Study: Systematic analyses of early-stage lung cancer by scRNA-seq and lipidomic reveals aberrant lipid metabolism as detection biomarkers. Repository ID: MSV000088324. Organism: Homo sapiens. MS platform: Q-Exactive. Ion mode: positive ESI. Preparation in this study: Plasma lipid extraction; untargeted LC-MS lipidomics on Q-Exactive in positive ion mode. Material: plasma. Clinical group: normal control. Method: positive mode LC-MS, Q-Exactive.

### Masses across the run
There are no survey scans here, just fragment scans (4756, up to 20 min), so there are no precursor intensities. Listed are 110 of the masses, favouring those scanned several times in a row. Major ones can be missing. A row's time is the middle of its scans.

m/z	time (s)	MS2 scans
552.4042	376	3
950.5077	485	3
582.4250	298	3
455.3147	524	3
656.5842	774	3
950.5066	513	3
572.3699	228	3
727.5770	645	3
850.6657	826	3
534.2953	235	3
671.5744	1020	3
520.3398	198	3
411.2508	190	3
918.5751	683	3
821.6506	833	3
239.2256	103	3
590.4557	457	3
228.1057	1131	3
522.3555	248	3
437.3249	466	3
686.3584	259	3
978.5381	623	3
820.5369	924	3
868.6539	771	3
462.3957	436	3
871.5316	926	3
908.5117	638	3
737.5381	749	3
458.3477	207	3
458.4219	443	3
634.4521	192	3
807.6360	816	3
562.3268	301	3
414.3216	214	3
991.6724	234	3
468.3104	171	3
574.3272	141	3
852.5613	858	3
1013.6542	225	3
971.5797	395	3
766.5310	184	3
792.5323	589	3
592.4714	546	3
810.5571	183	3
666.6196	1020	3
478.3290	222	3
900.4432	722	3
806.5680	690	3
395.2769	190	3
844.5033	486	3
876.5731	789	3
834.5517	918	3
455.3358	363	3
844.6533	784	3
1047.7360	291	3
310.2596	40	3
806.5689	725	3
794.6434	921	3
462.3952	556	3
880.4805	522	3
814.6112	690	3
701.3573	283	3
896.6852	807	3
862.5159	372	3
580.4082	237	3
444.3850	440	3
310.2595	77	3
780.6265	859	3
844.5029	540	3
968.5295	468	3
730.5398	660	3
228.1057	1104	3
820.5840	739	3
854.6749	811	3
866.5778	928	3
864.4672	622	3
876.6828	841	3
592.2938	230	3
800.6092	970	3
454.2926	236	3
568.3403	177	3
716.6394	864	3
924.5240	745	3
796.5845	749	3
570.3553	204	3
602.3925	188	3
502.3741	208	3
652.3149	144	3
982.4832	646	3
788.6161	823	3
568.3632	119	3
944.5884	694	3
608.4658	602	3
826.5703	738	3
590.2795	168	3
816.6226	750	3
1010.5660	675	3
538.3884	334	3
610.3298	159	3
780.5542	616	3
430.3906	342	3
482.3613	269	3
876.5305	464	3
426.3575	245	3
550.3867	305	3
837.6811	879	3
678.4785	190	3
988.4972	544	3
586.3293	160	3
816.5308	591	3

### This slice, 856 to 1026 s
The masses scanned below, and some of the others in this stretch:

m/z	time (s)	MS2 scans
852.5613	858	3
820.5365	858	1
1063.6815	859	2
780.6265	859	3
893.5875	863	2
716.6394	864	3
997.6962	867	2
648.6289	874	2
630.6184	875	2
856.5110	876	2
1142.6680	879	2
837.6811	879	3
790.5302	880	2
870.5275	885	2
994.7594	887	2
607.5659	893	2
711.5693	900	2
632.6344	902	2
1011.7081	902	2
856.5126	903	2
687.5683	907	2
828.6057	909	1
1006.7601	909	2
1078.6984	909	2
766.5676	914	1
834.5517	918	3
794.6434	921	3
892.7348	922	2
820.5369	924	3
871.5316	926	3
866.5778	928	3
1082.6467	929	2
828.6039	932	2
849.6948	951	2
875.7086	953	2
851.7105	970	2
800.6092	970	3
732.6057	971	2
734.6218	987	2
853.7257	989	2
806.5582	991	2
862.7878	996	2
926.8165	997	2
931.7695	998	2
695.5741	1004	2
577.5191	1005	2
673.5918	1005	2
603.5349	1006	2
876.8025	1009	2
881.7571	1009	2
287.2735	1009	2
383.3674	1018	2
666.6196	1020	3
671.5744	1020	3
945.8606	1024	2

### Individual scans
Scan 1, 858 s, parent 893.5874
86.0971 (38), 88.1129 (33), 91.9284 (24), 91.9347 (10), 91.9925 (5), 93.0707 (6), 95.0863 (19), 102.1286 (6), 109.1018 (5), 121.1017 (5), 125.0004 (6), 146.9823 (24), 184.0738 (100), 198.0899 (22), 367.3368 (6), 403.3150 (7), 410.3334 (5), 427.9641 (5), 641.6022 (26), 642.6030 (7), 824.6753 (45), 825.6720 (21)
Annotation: By mass alone: 102.1286 C6H16N+, 95.0863 C7H11+, 93.0707 C7H9+, 88.1129 C5H14N+, 86.0971 C5H12N+.

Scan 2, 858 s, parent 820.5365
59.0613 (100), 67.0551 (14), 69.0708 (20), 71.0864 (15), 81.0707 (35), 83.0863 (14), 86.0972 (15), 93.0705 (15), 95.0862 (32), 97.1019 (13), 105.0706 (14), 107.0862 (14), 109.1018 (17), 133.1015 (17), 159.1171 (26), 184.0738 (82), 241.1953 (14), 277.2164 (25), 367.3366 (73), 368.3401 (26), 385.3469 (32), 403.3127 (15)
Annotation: By mass alone: 109.1018 C8H13+, 107.0862 C8H11+, 105.0706 C8H9+, 97.1019 C7H13+, 95.0862 C7H11+, 93.0705 C7H9+, 86.0972 C5H12N+, 83.0863 C6H11+, 81.0707 C6H9+, 71.0864 C5H11+, 69.0708 C5H9+, 67.0551 C5H7+, 59.0613 C2H7N2+.

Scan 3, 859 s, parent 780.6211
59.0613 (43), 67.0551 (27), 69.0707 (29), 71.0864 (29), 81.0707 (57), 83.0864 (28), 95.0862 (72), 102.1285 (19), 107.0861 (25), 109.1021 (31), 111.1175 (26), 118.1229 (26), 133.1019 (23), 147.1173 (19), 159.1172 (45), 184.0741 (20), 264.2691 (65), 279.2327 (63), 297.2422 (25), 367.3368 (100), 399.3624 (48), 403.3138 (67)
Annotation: By mass alone: 133.1019 C10H13+, 118.1229 C6H16NO+, 111.1175 C8H15+, 109.1021 C8H13+, 107.0861 C8H11+, 102.1285 C6H16N+, 95.0862 C7H11+, 83.0864 C6H11+, 81.0707 C6H9+, 71.0864 C5H11+, 69.0707 C5H9+, 67.0551 C5H7+, 59.0613 C2H7N2+.

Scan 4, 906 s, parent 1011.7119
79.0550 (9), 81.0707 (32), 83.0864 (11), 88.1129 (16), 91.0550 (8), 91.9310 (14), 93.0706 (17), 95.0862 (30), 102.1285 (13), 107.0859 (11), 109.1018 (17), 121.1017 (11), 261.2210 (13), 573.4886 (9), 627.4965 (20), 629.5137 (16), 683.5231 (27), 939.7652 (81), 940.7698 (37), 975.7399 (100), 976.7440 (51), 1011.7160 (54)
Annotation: Mass differences fit HCl to 975.7399. By mass alone: 121.1017 C9H13+, 109.1018 C8H13+, 107.0859 C8H11+, 102.1285 C6H16N+, 95.0862 C7H11+, 93.0706 C7H9+, 91.0550 C7H7+, 88.1129 C5H14N+, 83.0864 C6H11+, 81.0707 C6H9+, 79.0550 C6H7+.

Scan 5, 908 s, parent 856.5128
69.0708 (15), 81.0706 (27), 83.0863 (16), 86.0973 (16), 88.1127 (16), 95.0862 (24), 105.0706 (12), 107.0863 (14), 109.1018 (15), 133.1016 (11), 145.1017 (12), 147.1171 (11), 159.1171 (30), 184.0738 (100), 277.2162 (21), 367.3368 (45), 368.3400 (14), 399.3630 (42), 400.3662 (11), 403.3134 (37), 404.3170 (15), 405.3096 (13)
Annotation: By mass alone: 109.1018 C8H13+, 107.0863 C8H11+, 105.0706 C8H9+, 95.0862 C7H11+, 88.1127 C5H14N+, 86.0973 C5H12N+, 83.0863 C6H11+, 81.0706 C6H9+, 69.0708 C5H9+.

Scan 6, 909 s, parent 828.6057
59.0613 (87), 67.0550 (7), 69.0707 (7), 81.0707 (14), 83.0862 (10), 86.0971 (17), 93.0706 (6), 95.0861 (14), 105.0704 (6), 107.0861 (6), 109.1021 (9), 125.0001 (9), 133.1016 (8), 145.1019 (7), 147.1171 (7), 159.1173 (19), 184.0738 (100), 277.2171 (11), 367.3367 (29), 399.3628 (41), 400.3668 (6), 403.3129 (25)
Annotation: By mass alone: 145.1019 C11H13+, 133.1016 C10H13+, 109.1021 C8H13+, 107.0861 C8H11+, 105.0704 C8H9+, 95.0861 C7H11+, 93.0706 C7H9+, 86.0971 C5H12N+, 83.0862 C6H11+, 81.0707 C6H9+, 69.0707 C5H9+, 67.0550 C5H7+, 59.0613 C2H7N2+.

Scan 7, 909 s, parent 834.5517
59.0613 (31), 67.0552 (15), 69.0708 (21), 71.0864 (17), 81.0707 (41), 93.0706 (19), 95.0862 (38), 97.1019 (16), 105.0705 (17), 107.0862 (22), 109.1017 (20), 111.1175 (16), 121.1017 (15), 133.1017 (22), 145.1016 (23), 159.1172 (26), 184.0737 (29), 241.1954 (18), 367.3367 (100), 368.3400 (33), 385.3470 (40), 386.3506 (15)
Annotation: By mass alone: 133.1017 C10H13+, 121.1017 C9H13+, 111.1175 C8H15+, 109.1017 C8H13+, 107.0862 C8H11+, 105.0705 C8H9+, 97.1019 C7H13+, 95.0862 C7H11+, 93.0706 C7H9+, 81.0707 C6H9+, 71.0864 C5H11+, 69.0708 C5H9+, 67.0552 C5H7+, 59.0613 C2H7N2+.

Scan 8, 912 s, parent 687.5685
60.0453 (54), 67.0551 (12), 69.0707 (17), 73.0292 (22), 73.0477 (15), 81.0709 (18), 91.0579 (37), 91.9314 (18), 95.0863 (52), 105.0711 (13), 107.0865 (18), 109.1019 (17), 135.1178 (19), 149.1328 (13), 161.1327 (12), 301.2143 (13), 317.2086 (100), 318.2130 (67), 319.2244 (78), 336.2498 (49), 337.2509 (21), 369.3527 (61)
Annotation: Ion formula probably C45H76NaO3+. A better scan would help confirm this. Confidence 0.71.
Assigned peaks: 319.2244 C18H32NaO3+ | 317.2086 C18H30NaO3+ | 301.2143 C18H30NaO2+ | 161.1327 C12H17+ | 149.1328 C11H17+ | 135.1178 C10H15+ | 109.1019 C8H13+ | 107.0865 C8H11+ | 105.0711 C8H9+ | 95.0863 C7H11+ | 81.0709 C6H9+ | 73.0292 C3H5O2+ | 69.0707 C5H9+ | 67.0551 C5H7+

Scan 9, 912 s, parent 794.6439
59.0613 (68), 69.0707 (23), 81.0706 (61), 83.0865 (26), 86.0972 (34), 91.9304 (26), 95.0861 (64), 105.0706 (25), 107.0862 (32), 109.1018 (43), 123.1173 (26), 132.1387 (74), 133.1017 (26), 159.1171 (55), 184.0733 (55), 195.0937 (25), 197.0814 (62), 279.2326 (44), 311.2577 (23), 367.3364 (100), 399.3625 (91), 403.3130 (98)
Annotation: By mass alone: 133.1017 C10H13+, 132.1387 C7H18NO+, 123.1173 C9H15+, 109.1018 C8H13+, 107.0862 C8H11+, 105.0706 C8H9+, 95.0861 C7H11+, 86.0972 C5H12N+, 83.0865 C6H11+, 81.0706 C6H9+, 69.0707 C5H9+, 59.0613 C2H7N2+.

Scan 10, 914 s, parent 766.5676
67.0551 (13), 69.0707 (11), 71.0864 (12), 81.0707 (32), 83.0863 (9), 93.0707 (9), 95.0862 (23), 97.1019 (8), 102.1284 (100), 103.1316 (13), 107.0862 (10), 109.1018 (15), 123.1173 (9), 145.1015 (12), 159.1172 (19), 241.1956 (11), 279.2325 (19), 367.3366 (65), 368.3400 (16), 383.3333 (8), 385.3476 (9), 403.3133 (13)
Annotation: By mass alone: 123.1173 C9H15+, 109.1018 C8H13+, 107.0862 C8H11+, 102.1284 C6H16N+, 97.1019 C7H13+, 95.0862 C7H11+, 93.0707 C7H9+, 83.0863 C6H11+, 81.0707 C6H9+, 71.0864 C5H11+, 69.0707 C5H9+, 67.0551 C5H7+.

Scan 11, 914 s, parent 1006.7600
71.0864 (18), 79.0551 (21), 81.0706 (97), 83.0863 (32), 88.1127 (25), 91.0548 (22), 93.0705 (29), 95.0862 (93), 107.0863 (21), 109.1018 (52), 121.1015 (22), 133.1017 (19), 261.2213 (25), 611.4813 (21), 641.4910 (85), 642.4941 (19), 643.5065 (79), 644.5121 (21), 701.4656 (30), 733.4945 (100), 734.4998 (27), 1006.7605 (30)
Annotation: By mass alone: 133.1017 C10H13+, 109.1018 C8H13+, 107.0863 C8H11+, 95.0862 C7H11+, 93.0705 C7H9+, 91.0548 C7H7+, 88.1127 C5H14N+, 83.0863 C6H11+, 81.0706 C6H9+, 79.0551 C6H7+, 71.0864 C5H11+.

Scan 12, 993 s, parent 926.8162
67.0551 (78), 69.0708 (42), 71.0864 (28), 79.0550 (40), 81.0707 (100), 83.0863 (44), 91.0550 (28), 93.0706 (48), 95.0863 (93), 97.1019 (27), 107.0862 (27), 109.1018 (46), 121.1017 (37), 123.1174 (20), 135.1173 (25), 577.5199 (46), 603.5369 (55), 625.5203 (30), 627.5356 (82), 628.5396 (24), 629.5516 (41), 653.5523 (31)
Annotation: triacylglycerol; TG 56:5; C59H104O6; [M+NH4]+.
Assigned peaks: 653.5523 C43H73O4+ | 629.5516 C41H73O4+ | 627.5356 C41H71O4+ | 625.5203 C41H69O4+ | 603.5369 C39H71O4+ | 577.5199 C37H69O4+ | 135.1173 C10H15+ | 123.1174 C9H15+ | 121.1017 C9H13+ | 109.1018 C8H13+ | 107.0862 C8H11+ | 97.1019 C7H13+ | 95.0863 C7H11+ | 93.0706 C7H9+ | 91.0550 C7H7+ | 83.0863 C6H11+ | 81.0707 C6H9+ | 79.0550 C6H7+ | 71.0864 C5H11+ | 69.0708 C5H9+ | 67.0551 C5H7+

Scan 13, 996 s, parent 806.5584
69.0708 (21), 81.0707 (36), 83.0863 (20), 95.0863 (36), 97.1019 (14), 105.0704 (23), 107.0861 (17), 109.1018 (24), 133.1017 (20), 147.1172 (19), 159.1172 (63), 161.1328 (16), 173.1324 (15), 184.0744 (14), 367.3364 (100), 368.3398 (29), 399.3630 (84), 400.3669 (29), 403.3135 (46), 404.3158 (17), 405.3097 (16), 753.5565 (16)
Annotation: By mass alone: 133.1017 C10H13+, 109.1018 C8H13+, 107.0861 C8H11+, 105.0704 C8H9+, 97.1019 C7H13+, 95.0863 C7H11+, 83.0863 C6H11+, 81.0707 C6H9+, 69.0708 C5H9+.

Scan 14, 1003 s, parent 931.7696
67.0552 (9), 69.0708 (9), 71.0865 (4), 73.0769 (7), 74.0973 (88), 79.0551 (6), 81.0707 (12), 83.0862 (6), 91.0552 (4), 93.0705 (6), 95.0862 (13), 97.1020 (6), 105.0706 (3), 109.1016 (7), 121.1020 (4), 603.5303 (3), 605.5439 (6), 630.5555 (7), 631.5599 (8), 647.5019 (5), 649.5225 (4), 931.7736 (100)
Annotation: Appears at about the same time as scan 12, and together they fit one molecule, C59H104O6, as [M+NH4]+ there and [M+Na]+ here. That would make the ion C59H104NaO6+.

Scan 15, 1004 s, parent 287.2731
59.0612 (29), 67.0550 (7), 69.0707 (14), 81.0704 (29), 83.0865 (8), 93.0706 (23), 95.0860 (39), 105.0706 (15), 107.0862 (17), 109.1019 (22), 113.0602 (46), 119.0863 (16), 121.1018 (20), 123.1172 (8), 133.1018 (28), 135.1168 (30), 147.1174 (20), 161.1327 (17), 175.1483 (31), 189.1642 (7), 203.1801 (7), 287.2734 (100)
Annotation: Ion formula C21H35+; adduct and structure open. Confidence 0.99.
Assigned peaks: 287.2734 C21H35+ (precursor) | 203.1801 C15H23+ loss of C6H12 | 189.1642 C14H21+ loss of C7H14 | 175.1483 C13H19+ loss of C8H16 | 161.1327 C12H17+ loss of C9H18 | 147.1174 C11H15+ loss of C10H20 | 135.1168 C10H15+ loss of C11H20 | 133.1018 C10H13+ loss of C11H22 | 123.1172 C9H15+ loss of C12H20 | 121.1018 C9H13+ loss of C12H22 | 119.0863 C9H11+ loss of C12H24 | 109.1019 C8H13+ loss of C13H22 | 107.0862 C8H11+ loss of C13H24 | 105.0706 C8H9+ loss of C13H26 | 95.0860 C7H11+ loss of C14H24 | 93.0706 C7H9+ loss of C14H26 | 83.0865 C6H11+ | 81.0704 C6H9+ | 69.0707 C5H9+ | 67.0550 C5H7+

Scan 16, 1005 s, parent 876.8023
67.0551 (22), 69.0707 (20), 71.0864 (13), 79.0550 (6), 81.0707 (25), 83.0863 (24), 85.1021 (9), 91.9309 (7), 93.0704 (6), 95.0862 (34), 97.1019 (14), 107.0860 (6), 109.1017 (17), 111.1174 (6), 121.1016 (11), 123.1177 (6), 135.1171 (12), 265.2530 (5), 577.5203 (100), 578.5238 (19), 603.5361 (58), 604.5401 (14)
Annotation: Level 3: TG 52:2 | C55H102O6 | [M+NH4]+.
Assigned peaks: 603.5361 C39H71O4+ | 577.5203 C37H69O4+ | 265.2530 C18H33O+ | 135.1171 C10H15+ | 123.1177 C9H15+ | 121.1016 C9H13+ | 111.1174 C8H15+ | 109.1017 C8H13+ | 107.0860 C8H11+ | 97.1019 C7H13+ | 95.0862 C7H11+ | 93.0704 C7H9+ | 85.1021 C6H13+ | 83.0863 C6H11+ | 81.0707 C6H9+ | 79.0550 C6H7+ | 71.0864 C5H11+ | 69.0707 C5H9+ | 67.0551 C5H7+

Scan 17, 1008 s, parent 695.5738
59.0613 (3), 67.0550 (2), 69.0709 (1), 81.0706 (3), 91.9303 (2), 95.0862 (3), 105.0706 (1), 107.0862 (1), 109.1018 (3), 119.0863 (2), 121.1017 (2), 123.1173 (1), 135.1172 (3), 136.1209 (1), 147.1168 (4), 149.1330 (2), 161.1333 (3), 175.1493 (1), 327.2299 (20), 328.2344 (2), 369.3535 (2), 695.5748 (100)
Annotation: Tentatively the lipid CE 20:4 (C47H76O2, [M+Na]+). Confidence 0.64.
Assigned peaks: 695.5748 C47H76NaO2+ (precursor) | 327.2299 C20H32NaO2+ | 175.1493 C13H19+ | 161.1333 C12H17+ | 149.1330 C11H17+ | 147.1168 C11H15+ | 135.1172 C10H15+ | 121.1017 C9H13+ | 119.0863 C9H11+ | 109.1018 C8H13+ | 107.0862 C8H11+ | 105.0706 C8H9+ | 95.0862 C7H11+ | 81.0706 C6H9+ | 67.0550 C5H7+

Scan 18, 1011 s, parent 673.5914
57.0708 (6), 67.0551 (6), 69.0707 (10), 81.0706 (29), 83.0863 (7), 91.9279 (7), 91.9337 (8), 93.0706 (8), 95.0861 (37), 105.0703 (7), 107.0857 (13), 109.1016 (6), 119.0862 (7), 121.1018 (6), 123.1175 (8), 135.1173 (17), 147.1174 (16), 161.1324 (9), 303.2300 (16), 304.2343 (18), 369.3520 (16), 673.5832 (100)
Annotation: Comes out with scan 17, and the two masses fit one molecule, C47H76O2, as [M+Na]+ there and [M+H]+ here. From this scan alone: By mass alone: 147.1174 C11H15+, 135.1173 C10H15+, 123.1175 C9H15+, 121.1018 C9H13+, 119.0862 C9H11+, 109.1016 C8H13+, 105.0703 C8H9+, 95.0861 C7H11+, 93.0706 C7H9+, 83.0863 C6H11+, 81.0706 C6H9+, 69.0707 C5H9+, 67.0551 C5H7+, 57.0708 C4H9+.

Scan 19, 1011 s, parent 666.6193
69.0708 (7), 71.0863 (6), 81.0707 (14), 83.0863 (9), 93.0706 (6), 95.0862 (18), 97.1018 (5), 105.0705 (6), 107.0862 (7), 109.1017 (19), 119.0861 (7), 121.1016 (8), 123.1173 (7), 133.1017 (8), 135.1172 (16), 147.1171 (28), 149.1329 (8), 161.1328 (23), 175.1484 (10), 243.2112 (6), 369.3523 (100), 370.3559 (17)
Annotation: Lipid: CE 18:2 (C45H76O2, [M+NH4]+). Double-bond position and branching are not determined.
Assigned peaks: 369.3523 C27H45+ | 243.2112 C18H27+ | 175.1484 C13H19+ | 161.1328 C12H17+ | 149.1329 C11H17+ | 147.1171 C11H15+ | 135.1172 C10H15+ | 133.1017 C10H13+ | 123.1173 C9H15+ | 121.1016 C9H13+ | 119.0861 C9H11+ | 109.1017 C8H13+ | 107.0862 C8H11+ | 105.0705 C8H9+ | 97.1018 C7H13+ | 95.0862 C7H11+ | 93.0706 C7H9+ | 83.0863 C6H11+ | 81.0707 C6H9+ | 71.0863 C5H11+ | 69.0708 C5H9+

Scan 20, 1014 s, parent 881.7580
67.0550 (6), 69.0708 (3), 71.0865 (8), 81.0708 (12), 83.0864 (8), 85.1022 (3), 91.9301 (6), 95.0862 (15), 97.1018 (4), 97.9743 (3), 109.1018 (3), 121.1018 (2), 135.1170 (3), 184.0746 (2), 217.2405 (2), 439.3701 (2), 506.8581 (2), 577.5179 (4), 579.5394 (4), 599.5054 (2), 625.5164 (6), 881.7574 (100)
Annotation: Comes out with scan 16, and the two masses fit one molecule, C55H102O6, as [M+NH4]+ there and [M+Na]+ here. The ion is then C55H102NaO6+.
Assigned peaks: 881.7574 C55H102NaO6+ (precursor) | 625.5164 C39H70NaO4+ | 135.1170 C10H15+ | 121.1018 C9H13+ | 109.1018 C8H13+ | 97.1018 C7H13+ | 95.0862 C7H11+ | 85.1022 C6H13+ | 83.0864 C6H11+ | 81.0708 C6H9+ | 71.0865 C5H11+ | 69.0708 C5H9+ | 67.0550 C5H7+

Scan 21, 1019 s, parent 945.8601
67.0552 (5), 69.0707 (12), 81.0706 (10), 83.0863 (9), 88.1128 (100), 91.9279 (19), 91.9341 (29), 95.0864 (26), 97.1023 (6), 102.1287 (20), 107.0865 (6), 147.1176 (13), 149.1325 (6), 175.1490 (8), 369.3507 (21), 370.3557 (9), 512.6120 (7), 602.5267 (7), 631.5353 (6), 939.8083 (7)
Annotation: Ion formula probably C59H113N2O6+. Another ion of the same compound would help confirm this. Confidence 0.75.
Assigned peaks: 631.5353 C40H71O5+ | 175.1490 C13H19+ | 149.1325 C11H17+ | 147.1176 C11H15+ | 107.0865 C8H11+ | 102.1287 C6H16N+ | 97.1023 C7H13+ | 95.0864 C7H11+ | 88.1128 C5H14N+ | 83.0863 C6H11+ | 81.0706 C6H9+ | 69.0707 C5H9+ | 67.0552 C5H7+

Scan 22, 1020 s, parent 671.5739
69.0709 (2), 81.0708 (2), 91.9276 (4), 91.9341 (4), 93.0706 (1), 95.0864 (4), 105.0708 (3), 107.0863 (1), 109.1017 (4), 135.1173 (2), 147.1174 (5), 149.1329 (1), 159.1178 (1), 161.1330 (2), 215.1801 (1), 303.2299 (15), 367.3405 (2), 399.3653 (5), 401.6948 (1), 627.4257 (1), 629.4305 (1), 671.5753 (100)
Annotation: Comes out with scan 19, and the two masses fit one molecule, C45H76O2, as [M+NH4]+ there and [M+Na]+ here. Likely the lipid CE 18:2 (C45H76O2, [M+Na]+). Confidence 0.86.
Assigned peaks: 671.5753 C45H76NaO2+ (precursor) | 367.3405 C27H43+ | 303.2299 C18H32NaO2+ | 161.1330 C12H17+ | 159.1178 C12H15+ | 149.1329 C11H17+ | 147.1174 C11H15+ | 135.1173 C10H15+ | 109.1017 C8H13+ | 107.0863 C8H11+ | 105.0708 C8H9+ | 95.0864 C7H11+ | 93.0706 C7H9+ | 81.0708 C6H9+ | 69.0709 C5H9+

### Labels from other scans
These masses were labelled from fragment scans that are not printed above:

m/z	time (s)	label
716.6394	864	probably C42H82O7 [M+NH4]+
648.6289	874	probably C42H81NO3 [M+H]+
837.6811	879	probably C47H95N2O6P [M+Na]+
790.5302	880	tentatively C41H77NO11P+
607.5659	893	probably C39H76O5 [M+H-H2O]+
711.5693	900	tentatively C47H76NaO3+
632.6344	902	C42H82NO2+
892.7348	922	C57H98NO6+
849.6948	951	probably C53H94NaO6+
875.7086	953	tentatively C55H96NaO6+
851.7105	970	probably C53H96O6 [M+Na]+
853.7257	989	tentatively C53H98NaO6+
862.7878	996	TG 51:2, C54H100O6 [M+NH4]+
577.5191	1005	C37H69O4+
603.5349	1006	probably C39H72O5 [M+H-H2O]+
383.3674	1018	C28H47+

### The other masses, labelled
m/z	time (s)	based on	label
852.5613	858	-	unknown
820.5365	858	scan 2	unknown
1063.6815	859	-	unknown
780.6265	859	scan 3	unknown
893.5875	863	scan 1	unknown
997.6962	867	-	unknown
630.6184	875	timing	probably [M+H-H2O]+ of the molecule that gives 648.6289 (C42H81NO3)
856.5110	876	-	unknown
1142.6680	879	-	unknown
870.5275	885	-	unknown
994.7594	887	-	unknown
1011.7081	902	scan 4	unknown
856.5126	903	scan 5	unknown
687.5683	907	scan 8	tentatively C45H76NaO3+
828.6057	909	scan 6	unknown
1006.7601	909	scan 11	unknown
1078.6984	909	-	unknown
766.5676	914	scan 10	unknown
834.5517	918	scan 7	unknown
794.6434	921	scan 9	unknown
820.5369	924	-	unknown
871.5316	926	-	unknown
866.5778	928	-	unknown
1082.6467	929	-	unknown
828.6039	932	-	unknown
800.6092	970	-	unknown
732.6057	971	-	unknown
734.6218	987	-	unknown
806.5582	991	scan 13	unknown
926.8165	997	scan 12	TG 56:5, C59H104O6 [M+NH4]+
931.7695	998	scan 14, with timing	probably [M+Na]+ of the molecule that gives 926.8165 (TG 56:5)
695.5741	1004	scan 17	tentatively CE 20:4, C47H76O2 [M+Na]+
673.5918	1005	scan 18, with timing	probably [M+H]+ of the molecule that gives 695.5741 (tentatively CE 20:4)
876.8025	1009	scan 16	TG 52:2, C55H102O6 [M+NH4]+
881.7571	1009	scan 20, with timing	probably [M+Na]+ of the molecule that gives 876.8025 (TG 52:2)
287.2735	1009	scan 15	C21H35+
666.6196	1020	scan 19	CE 18:2, C45H76O2 [M+NH4]+
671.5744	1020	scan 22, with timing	probably [M+Na]+ of the molecule that gives 666.6196 (CE 18:2)
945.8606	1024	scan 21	tentatively C59H113N2O6+

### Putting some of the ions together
- At 874 s, 2 masses probably come from one molecule, C42H81NO3: 648.6289 [M+H]+ and 630.6184 [M+H-H2O]+.
- At 997 s, 2 masses probably come from one molecule, TG 56:5 (C59H104O6): 926.8165 [M+NH4]+ and 931.7695 [M+Na]+.
- At 1004 s, 2 masses probably come from one molecule, tentatively CE 20:4 (C47H76O2): 695.5741 [M+Na]+ and 673.5918 [M+H]+.
- At 1009 s, 2 masses probably come from one molecule, TG 52:2 (C55H102O6): 876.8025 [M+NH4]+ and 881.7571 [M+Na]+.
- At 1020 s, 2 masses probably come from one molecule, CE 18:2 (C45H76O2): 666.6196 [M+NH4]+ and 671.5744 [M+Na]+.